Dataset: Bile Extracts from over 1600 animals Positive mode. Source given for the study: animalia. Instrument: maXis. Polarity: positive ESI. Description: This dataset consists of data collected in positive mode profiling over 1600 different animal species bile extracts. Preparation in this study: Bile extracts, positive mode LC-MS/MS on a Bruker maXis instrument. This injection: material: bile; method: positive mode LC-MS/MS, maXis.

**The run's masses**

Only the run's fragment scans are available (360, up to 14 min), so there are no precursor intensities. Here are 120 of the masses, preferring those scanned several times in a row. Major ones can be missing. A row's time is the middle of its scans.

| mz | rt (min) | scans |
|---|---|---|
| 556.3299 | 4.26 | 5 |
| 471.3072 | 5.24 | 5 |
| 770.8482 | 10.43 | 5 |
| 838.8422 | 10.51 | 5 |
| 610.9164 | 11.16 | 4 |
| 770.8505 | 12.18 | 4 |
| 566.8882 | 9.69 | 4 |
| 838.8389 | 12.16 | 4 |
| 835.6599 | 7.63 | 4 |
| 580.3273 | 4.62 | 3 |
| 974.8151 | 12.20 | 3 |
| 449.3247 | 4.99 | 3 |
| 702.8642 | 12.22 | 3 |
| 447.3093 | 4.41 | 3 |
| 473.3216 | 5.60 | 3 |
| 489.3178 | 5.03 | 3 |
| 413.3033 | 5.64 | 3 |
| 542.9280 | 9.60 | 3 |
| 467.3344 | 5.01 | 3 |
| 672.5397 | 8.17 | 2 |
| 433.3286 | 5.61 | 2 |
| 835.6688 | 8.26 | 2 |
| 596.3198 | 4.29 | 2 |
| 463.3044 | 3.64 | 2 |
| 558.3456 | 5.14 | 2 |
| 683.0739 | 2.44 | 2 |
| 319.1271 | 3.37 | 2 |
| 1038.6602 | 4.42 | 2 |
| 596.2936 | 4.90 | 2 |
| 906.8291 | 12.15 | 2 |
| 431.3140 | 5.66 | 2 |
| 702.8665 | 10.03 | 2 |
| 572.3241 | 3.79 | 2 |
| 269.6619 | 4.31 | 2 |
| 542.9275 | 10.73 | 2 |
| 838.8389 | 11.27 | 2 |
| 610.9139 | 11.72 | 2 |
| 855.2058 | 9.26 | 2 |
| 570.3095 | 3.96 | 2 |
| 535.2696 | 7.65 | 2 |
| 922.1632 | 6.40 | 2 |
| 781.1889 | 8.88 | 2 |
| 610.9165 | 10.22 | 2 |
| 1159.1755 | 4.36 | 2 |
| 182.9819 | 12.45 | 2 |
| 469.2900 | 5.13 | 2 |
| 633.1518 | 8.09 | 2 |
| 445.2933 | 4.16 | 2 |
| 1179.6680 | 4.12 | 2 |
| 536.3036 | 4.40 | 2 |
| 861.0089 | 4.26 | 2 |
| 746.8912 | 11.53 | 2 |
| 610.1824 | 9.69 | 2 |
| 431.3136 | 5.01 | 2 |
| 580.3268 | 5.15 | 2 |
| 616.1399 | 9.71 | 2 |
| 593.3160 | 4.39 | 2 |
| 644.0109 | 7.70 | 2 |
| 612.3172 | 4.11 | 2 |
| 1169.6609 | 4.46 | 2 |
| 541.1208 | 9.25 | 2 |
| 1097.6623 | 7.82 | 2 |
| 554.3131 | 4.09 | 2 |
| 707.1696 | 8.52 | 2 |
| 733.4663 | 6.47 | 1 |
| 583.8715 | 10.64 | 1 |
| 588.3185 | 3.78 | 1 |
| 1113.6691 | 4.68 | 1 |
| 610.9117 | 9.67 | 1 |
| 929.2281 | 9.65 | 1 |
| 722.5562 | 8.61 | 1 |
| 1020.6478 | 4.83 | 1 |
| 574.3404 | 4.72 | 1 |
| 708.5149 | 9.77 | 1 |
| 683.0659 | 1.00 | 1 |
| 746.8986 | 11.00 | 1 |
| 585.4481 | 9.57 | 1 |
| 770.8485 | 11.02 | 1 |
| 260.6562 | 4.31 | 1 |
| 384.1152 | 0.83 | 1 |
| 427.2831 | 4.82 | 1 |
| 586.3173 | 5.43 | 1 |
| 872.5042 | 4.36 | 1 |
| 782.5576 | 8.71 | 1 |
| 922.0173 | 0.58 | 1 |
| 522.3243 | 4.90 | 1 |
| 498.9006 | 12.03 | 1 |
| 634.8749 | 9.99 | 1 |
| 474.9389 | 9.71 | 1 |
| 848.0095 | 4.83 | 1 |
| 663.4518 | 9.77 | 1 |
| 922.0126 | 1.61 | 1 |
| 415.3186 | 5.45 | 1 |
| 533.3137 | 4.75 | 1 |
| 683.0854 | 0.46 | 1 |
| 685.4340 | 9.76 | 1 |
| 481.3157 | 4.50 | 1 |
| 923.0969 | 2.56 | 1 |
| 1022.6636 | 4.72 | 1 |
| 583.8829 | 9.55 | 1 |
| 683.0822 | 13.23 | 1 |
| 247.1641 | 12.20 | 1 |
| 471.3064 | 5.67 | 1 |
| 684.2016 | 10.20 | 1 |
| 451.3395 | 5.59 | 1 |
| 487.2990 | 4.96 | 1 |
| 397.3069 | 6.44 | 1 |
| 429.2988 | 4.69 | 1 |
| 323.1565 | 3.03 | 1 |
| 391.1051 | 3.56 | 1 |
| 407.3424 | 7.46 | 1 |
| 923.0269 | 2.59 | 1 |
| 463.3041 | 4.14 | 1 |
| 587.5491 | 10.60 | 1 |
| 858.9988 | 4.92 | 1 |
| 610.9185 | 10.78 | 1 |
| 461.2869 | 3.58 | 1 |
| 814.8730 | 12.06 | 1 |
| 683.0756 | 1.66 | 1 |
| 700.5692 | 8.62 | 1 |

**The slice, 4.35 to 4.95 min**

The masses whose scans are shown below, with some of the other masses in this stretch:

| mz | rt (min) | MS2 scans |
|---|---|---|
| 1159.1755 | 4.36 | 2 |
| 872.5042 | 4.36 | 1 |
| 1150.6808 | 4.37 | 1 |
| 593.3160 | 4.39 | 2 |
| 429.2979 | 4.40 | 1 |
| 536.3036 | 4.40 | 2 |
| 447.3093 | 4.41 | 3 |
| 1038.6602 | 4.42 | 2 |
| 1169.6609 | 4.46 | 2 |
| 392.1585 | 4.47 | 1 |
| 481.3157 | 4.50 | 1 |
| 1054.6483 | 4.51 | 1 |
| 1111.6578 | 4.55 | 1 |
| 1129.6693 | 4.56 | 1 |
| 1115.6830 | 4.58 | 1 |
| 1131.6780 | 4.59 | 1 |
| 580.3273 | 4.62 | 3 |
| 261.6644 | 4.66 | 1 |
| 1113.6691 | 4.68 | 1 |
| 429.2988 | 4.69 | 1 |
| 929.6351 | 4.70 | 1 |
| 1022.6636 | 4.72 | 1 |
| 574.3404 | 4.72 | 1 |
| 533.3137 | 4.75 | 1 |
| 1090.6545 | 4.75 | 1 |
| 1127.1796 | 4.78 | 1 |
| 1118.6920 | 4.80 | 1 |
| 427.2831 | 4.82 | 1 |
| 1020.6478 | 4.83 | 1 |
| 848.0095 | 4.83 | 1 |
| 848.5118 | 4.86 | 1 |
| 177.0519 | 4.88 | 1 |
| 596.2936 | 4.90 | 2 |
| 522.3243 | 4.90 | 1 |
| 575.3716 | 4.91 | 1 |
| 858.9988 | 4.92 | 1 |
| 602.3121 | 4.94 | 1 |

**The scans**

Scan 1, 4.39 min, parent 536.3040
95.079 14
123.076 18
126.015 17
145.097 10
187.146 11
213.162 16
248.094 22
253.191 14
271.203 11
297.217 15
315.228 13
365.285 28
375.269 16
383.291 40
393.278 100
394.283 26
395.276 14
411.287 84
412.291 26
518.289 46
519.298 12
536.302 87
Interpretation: Tentative composition C29H46NO6S+. A better scan would help confirm this.
Peak assignments: 536.302 C29H46NO6S+ precursor | 518.289 C29H44NO5S+ (H2O lost) | 411.287 C27H39O3+ | 383.291 C26H39O2+ | 271.203 C19H27O+ | 248.094 C10H18NO4S+ | 213.162 C16H21+

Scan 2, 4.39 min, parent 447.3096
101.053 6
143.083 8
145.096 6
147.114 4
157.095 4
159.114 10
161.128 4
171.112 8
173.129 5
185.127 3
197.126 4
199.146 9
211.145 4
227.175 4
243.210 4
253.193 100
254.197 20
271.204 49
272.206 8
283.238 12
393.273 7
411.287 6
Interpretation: Tentative composition C27H43O5+. A better scan would help confirm this.
Peak assignments: 411.287 C27H39O3+ (2 H2O lost) | 271.204 C19H27O+ | 253.193 C19H25+ | 199.146 C15H19+

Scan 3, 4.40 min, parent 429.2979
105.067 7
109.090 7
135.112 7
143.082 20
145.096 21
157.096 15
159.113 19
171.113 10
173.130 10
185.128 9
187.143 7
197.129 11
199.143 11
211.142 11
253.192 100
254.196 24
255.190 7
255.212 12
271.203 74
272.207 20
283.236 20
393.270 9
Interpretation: Tentative composition C27H41O4+. This ion alone may not settle the call. Some main peaks are unassigned, so the spectrum may be mixed.

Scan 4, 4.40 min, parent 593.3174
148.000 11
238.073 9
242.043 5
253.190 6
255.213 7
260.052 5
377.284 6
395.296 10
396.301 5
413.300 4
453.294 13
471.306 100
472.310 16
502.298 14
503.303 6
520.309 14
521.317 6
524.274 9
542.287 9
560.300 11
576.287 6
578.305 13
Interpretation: Formula candidates: C29H45N4O9+, score 0.26.

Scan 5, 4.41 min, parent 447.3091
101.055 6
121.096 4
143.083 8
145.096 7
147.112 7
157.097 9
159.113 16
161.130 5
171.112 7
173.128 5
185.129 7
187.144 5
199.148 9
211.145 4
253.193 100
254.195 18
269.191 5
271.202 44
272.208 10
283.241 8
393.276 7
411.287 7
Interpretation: Tentative composition C27H43O5+. A better scan would help confirm this.
Peak assignments: 411.287 C27H39O3+ (2 H2O lost) | 393.276 C27H37O2+ (3 H2O lost) | 283.241 C21H31+ | 269.191 C19H25O+ | 253.193 C19H25+ | 199.148 C15H19+

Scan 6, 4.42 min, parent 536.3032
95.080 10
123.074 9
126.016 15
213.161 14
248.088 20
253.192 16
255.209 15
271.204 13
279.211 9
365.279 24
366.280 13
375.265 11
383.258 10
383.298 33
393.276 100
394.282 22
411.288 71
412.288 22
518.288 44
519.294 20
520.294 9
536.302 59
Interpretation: Tentative composition C29H46NO6S+. A better scan would help confirm this.
Peak assignments: 536.302 C29H46NO6S+ precursor | 518.288 C29H44NO5S+ (H2O lost) | 393.276 C27H37O2+ | 383.298 C23H43O2S+ | 375.265 C27H35O+ | 271.204 C19H27O+ | 255.209 C19H27+

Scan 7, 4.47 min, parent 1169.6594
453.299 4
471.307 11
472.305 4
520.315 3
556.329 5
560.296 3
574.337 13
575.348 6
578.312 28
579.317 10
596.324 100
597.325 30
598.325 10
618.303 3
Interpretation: Composition C58H102N2NaO16S2+; not identified further. This ion alone may not settle the call. Some main peaks are unassigned, so the spectrum may be mixed.

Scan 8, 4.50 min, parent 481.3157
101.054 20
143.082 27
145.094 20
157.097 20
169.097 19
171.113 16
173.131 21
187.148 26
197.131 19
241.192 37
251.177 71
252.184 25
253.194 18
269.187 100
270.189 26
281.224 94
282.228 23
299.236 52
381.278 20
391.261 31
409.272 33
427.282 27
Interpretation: Tentative composition C27H45O7+. This ion alone may not settle the call. Some main peaks are unassigned, so the spectrum may be mixed.

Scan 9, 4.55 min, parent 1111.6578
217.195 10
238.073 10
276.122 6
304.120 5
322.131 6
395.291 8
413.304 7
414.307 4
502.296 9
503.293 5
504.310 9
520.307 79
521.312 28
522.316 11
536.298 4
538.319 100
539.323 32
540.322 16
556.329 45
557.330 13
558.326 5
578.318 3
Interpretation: Tentative composition C58H99N2O14S2+. Some main peaks are unassigned, so the spectrum may be mixed.

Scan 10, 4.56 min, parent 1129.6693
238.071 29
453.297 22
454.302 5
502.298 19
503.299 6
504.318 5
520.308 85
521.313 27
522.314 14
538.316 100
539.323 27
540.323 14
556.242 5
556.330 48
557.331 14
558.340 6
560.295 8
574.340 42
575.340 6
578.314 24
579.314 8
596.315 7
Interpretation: Tentative composition C58H101N2O15S2+. This ion alone may not settle the call. Some main peaks are unassigned, so the spectrum may be mixed.

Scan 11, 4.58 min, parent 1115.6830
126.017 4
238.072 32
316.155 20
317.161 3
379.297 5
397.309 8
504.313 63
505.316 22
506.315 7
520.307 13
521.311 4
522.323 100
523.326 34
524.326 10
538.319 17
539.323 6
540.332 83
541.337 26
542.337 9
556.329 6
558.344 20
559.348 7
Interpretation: Composition C58H103N2O14S2+; not identified further. Some main peaks are unassigned, so the spectrum may be mixed.

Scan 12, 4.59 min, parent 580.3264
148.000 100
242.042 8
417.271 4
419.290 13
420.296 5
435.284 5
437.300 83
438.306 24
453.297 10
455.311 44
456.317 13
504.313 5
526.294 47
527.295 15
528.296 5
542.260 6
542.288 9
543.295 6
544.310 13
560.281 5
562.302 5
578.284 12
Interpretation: Ion C29H51NNaO7S+, likely [M+Na]+ of C29H51NO7S; structure open. Class: Steroids and steroid derivatives. A better scan would help confirm this.
Peak assignments: 455.311 C27H44NaO4+ | 148.000 C5H3NNaO3+

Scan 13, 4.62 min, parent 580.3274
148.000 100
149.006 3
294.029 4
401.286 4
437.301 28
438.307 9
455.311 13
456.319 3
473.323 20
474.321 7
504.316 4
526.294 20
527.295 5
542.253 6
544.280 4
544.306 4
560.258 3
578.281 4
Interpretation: Level 3: related to the [M+Na]+ ion of a known compound, CC(CCC(=O)NCCS(=O)(=O)O)C1C(O)CC2C3C(O)CC4CC(O)CCC4(C)C3CCC21C, with +C3H6 (+42.0470 Da). Ion C29H51NNaO7S+, neutral C29H51NO7S. Treat the relationship as a lead only.
Peak assignments: 504.316 C29H46NO4S+ | 455.311 C27H44NaO4+ | 148.000 C5H3NNaO3+

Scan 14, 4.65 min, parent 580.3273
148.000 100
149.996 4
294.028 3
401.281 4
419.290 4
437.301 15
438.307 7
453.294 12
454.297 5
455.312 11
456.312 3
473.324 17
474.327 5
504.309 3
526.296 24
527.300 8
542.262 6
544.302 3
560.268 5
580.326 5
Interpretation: Level 3: related to the [M+Na]+ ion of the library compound, CC(CCC(=O)NCCS(=O)(=O)O)C1C(O)CC2C3C(O)CC4CC(O)CCC4(C)C3CCC21C, with +C3H6 (+42.0470 Da). That gives C29H51NO7S ([M+Na]+). The link is tentative.
Peak assignments: 580.326 C29H51NNaO7S+ precursor | 148.000 C5H3NNaO3+

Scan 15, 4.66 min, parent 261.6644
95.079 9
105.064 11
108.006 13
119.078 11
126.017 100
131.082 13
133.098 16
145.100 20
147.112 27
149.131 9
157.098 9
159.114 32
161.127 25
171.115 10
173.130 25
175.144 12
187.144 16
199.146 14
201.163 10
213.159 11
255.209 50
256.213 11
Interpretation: Not annotated.

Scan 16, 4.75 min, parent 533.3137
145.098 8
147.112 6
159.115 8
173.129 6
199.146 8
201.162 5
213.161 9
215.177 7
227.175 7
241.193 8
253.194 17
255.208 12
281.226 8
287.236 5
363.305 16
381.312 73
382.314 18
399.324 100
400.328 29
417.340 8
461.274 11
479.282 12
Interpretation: Composition C27H49O8S+; not identified further. A better scan would help confirm this. Some main peaks are unassigned, so the spectrum may be mixed.

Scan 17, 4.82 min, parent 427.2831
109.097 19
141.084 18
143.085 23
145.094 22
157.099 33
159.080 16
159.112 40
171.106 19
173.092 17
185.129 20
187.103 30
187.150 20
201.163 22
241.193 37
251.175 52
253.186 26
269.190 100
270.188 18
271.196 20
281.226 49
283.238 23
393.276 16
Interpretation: Tentative composition C27H39O4+. Some main peaks are unassigned, so the spectrum may be mixed.

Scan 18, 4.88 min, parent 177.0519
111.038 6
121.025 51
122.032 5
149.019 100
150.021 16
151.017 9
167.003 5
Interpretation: Tentative composition C8H10NaO3+. A better scan would help confirm this. Some main peaks are unassigned, so the spectrum may be mixed.

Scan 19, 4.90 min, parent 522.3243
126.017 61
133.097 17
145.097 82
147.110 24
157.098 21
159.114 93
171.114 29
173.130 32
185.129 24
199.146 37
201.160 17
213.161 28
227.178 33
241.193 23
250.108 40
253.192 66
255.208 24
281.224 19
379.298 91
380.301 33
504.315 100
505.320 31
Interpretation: Ion C29H48NO5S+, likely [M+H-2H2O]+ of C29H51NO7S; structure open. Class: Steroids and steroid derivatives.
Ranked candidates for C29H51NO7S [M+H-2H2O]+: 0.45 CC(CCCC(C)C1CCC2C3C(O)CC4CC(O)CCC4(C)C3CC(O)C12C)C(=O)NCCS(=O)(=O)O | 0.55 not listed
Peak assignments: 504.315 C29H46NO4S+ (H2O lost) | 379.298 C27H39O+ | 281.224 C21H29+ | 255.208 C19H27+ | 241.193 C18H25+ | 227.178 C17H23+ | 213.161 C16H21+ | 199.146 C15H19+ | 126.017 C5H4NO3+

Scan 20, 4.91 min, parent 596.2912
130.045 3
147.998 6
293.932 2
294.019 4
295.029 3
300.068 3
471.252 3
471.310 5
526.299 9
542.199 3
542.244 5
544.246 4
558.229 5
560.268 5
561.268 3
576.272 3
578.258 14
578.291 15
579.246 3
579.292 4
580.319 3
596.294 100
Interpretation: Losses from the precursor: 2 H2O to 560.268.

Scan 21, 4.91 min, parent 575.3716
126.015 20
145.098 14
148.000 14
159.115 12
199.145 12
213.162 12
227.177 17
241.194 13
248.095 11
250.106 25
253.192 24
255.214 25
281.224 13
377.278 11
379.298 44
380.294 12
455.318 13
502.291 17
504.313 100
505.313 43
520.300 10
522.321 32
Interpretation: Comes out with scan 19, and together they fit one molecule, C29H51NO7S, as [M+H-2H2O]+ there and [M+NH4]+ here. The ion is then C29H55N2O7S+.
Ranked candidates for C29H51NO7S [M+NH4]+: 0.34 CC(CCCC(C)C1CCC2C3C(O)CC4CC(O)CCC4(C)C3CC(O)C12C)C(=O)NCCS(=O)(=O)O | 0.66 not listed
Peak assignments: 522.321 C29H48NO5S+ (2 H2O + NH3 lost) | 505.313 C28H45N2O4S+ | 504.313 C29H46NO4S+ | 377.278 C22H37N2O3+ | 255.214 C16H31S+ | 253.192 C14H25N2O2+ | 250.106 C13H16NO4+ | 248.095 C10H18NO4S+ | 241.194 C18H25+ | 227.177 C12H23N2O2+ | 213.162 C16H21+ | 199.145 C10H19N2O2+ | 145.098 C6H13N2O2+

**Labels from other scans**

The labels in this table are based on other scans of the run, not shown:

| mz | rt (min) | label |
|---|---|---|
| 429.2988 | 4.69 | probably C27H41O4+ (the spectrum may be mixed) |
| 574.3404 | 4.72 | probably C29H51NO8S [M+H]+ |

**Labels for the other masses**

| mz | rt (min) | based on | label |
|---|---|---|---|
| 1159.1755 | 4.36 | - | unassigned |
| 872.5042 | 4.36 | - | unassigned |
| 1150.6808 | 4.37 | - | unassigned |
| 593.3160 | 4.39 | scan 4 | unassigned |
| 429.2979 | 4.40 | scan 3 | tentatively C27H41O4+ (the spectrum may be mixed) |
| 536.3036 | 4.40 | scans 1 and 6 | tentatively C29H46NO6S+ |
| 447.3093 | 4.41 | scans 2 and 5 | tentatively C27H43O5+ |
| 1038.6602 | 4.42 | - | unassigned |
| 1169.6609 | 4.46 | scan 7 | probably C58H102N2NaO16S2+ (the spectrum may be mixed) |
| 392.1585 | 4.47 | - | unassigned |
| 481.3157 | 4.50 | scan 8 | tentatively C27H45O7+ (the spectrum may be mixed) |
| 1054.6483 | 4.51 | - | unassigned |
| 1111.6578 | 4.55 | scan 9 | tentatively C58H99N2O14S2+ (the spectrum may be mixed) |
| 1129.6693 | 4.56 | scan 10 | tentatively C58H101N2O15S2+ (the spectrum may be mixed) |
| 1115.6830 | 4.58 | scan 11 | probably C58H103N2O14S2+ (the spectrum may be mixed) |
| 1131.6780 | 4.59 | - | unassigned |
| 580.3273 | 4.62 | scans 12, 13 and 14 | probably C29H51NO7S [M+Na]+ |
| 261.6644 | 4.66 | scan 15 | unassigned |
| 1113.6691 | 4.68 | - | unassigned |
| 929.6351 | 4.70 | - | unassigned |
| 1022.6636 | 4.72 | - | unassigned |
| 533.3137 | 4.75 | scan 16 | probably C27H49O8S+ (the spectrum may be mixed) |
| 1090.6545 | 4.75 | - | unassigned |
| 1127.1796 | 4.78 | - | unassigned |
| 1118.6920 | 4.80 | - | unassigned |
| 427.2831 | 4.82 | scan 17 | tentatively C27H39O4+ (the spectrum may be mixed) |
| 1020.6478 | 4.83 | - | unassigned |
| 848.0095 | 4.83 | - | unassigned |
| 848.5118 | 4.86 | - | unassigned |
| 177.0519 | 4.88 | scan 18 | tentatively C8H10NaO3+ (the spectrum may be mixed) |
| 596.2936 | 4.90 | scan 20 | unassigned |
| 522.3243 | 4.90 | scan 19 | probably C29H51NO7S [M+H-2H2O]+ |
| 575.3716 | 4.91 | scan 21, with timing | probably [M+NH4]+ of the molecule that gives 522.3243 (C29H51NO7S) |
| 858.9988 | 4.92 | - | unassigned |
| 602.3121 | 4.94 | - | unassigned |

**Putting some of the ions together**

- At 4.90 min, 2 masses probably come from one molecule, C29H51NO7S: 522.3243 [M+H-2H2O]+ and 575.3716 [M+NH4]+.